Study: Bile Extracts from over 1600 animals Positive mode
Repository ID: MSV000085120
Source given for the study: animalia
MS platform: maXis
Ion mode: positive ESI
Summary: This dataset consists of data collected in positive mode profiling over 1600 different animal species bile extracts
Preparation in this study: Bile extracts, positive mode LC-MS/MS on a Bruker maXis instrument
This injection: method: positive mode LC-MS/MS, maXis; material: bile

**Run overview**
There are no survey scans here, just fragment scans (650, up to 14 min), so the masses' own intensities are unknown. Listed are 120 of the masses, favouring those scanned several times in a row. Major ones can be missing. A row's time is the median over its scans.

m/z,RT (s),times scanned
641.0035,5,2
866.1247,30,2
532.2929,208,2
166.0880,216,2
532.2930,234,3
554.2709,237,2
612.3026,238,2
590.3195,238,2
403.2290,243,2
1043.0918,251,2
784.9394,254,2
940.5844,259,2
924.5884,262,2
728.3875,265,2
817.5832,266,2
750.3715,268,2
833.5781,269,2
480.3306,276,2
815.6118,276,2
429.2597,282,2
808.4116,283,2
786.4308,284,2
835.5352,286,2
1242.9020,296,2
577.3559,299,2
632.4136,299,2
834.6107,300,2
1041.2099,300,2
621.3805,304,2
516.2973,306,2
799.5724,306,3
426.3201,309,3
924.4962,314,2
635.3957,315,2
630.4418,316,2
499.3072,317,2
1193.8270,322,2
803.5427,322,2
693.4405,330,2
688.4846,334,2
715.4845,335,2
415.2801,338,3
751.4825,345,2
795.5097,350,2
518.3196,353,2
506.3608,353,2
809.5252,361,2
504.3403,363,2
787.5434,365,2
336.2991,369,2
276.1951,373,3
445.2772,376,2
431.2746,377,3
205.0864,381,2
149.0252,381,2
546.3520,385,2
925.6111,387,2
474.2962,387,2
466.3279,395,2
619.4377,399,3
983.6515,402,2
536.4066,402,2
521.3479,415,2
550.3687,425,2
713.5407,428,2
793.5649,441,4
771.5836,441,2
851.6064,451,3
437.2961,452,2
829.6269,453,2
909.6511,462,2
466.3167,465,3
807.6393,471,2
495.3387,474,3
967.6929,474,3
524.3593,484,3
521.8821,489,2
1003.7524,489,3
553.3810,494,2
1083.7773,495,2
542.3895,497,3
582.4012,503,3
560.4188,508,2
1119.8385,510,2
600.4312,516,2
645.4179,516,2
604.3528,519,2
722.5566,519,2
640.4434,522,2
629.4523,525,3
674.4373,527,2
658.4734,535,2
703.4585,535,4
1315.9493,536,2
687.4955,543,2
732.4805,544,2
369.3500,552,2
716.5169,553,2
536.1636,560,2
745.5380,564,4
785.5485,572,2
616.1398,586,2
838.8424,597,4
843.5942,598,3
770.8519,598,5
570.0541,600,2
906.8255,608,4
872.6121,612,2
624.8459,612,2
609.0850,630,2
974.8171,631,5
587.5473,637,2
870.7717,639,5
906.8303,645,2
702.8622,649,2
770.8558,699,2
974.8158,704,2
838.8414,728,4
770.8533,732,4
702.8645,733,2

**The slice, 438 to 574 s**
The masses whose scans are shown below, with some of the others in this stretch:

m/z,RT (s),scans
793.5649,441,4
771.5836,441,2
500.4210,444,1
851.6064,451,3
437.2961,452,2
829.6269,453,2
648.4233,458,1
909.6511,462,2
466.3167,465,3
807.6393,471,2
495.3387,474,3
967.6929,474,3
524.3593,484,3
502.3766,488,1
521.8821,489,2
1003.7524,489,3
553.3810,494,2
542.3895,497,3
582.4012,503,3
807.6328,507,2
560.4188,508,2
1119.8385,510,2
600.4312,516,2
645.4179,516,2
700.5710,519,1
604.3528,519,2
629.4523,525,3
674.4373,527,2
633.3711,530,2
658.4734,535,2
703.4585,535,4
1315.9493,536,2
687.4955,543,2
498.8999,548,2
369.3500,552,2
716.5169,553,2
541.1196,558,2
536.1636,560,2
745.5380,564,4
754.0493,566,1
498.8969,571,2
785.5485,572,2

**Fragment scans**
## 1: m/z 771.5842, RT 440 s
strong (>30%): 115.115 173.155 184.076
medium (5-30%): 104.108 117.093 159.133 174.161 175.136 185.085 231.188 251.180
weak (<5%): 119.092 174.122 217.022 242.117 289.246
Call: By mass alone: 117.093 C6H13O2+, 104.108 C5H14NO+.

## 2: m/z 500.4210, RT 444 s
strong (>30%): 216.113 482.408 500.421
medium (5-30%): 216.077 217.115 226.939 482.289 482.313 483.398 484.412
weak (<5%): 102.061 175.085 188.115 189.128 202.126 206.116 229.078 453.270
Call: Tentative composition C31H54N3O2+.
Peaks: 189.128: C13H17O+; 206.116: C12H16NO2+; 216.113: C12H14N3O+; 482.408: C31H52N3O+; 483.398: C31H51N2O2+; 500.421: C31H54N3O2+ precursor

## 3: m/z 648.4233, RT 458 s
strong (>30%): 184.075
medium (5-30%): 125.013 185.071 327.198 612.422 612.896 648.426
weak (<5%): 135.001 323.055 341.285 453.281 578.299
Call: Tentative composition C33H63NO9P+.
Peaks: 327.198: C21H27O3+; 341.285: C24H37O+; 648.426: C33H63NO9P+ precursor

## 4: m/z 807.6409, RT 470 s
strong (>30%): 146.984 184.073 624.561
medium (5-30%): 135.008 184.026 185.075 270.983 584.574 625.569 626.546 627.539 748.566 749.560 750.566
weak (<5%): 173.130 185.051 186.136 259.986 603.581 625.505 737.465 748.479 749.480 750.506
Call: Tentative composition C47H88N2O6P+. A better scan would help confirm this.
Peaks: 146.984: C4H4O4P+; 173.130: C8H17N2O2+; 184.073: C5H15NO4P+; 584.574: C40H74NO+; 625.505: C36H70N2O4P+; 748.566: C44H79NO6P+; 749.560: C43H78N2O6P+

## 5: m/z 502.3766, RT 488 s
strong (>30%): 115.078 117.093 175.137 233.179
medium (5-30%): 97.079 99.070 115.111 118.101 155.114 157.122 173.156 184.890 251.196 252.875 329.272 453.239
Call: By mass alone: 173.156 C10H21O2+, 117.093 C6H13O2+.

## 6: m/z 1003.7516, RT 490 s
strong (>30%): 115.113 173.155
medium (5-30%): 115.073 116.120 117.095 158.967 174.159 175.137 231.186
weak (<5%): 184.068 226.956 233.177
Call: By mass alone: 116.120 C5H14N3+, 115.113 C7H15O+.

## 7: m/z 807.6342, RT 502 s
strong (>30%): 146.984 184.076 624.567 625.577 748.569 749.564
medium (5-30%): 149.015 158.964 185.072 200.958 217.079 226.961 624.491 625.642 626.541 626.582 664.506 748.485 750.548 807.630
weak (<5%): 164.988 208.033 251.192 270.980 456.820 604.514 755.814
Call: Tentative composition C45H89N2NaO6P+.
Peaks: 184.076: C12H10NO+; 664.506: C37H72NNaO5P+; 748.569: C42H80NNaO6P+; 749.564: C41H79N2NaO6P+; 807.630: C45H89N2NaO6P+ precursor

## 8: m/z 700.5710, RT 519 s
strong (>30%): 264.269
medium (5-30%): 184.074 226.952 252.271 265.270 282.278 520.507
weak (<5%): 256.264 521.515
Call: [M+H]+ of HexCer 18:1;O2/16:0, C40H77NO8 (rule-based lipid annotation). Double-bond positions are not determined.
Peaks: 252.271: C17H34N+; 256.264: C16H34NO+; 264.269: C18H34N+; 282.278: C18H36NO+; 520.507: C34H66NO2+

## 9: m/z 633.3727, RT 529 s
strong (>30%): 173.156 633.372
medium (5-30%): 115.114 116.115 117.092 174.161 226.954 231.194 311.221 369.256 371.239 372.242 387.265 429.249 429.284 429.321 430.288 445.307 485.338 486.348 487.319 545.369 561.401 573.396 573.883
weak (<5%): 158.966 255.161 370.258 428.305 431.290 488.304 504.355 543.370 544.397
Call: By mass alone: 173.156 C10H21O2+, 115.114 C7H15O+.

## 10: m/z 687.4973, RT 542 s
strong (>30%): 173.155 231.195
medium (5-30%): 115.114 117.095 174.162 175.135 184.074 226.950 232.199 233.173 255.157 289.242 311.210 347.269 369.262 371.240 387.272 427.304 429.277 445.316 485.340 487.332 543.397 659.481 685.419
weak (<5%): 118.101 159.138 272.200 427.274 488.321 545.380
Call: By mass alone: 174.162 C8H20N3O+, 115.114 C7H15O+.

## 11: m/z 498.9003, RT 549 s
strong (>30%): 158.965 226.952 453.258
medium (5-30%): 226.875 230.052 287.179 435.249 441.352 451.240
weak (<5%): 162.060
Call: Likely salt cluster ion.

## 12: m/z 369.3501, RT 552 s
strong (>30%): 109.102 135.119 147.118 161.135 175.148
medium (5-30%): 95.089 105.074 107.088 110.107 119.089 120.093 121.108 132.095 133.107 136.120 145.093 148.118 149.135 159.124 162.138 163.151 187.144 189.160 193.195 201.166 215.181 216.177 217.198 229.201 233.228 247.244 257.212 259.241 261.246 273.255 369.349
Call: The ion is C27H45+. Class: Steroids and steroid derivatives.
Peaks: 109.102: C8H13+; 135.119: C10H15+; 147.118: C11H15+; 175.148: C13H19+; 193.195: C14H25+; 201.166: C15H21+; 215.181: C16H23+; 217.198: C16H25+; 233.228: C17H29+; 247.244: C18H31+; 259.241: C19H31+; 273.255: C20H33+; 369.349: C27H45+ precursor

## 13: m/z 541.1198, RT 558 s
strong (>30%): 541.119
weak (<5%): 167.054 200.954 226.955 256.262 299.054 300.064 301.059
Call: Likely siloxane background ion. A better scan would help confirm this.

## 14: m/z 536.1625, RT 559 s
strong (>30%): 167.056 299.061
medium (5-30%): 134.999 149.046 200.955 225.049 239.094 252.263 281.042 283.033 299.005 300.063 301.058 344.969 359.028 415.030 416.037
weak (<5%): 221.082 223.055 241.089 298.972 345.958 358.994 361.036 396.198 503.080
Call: Likely siloxane background ion. A better scan would help confirm this.

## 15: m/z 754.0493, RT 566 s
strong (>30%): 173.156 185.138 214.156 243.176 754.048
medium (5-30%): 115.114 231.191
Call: Unassigned.

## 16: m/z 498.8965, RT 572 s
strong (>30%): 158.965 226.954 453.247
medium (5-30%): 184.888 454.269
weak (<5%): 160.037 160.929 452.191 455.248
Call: Likely inorganic or metal-containing ion.

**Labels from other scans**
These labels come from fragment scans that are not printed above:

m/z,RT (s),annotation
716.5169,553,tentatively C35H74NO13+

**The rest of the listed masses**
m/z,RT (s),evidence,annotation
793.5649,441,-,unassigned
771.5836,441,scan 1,unassigned
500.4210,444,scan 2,tentatively C31H54N3O2+
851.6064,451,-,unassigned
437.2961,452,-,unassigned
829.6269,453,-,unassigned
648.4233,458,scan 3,tentatively C33H63NO9P+
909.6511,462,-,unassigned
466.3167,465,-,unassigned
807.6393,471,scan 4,tentatively C47H88N2O6P+
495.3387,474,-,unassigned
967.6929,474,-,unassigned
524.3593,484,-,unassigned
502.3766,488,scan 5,unassigned
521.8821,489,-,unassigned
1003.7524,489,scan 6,unassigned
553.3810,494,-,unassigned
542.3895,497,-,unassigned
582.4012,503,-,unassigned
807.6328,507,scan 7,tentatively C45H89N2NaO6P+
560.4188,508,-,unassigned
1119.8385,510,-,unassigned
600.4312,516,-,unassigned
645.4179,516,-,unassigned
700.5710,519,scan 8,"HexCer 18:1;O2/16:0, C40H77NO8 [M+H]+"
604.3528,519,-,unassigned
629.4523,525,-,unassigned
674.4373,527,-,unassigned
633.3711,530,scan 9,unassigned
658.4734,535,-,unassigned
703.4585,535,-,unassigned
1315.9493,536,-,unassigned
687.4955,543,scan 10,unassigned
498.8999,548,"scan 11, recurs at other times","probably a salt cluster ion (perhaps background, or a peak's tail)"
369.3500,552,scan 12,C27H45+
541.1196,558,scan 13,probably a siloxane background ion
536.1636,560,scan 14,probably a siloxane background ion
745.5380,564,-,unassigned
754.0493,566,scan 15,unassigned
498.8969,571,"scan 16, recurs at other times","probably an inorganic or metal-containing ion (perhaps background, or a peak's tail)"
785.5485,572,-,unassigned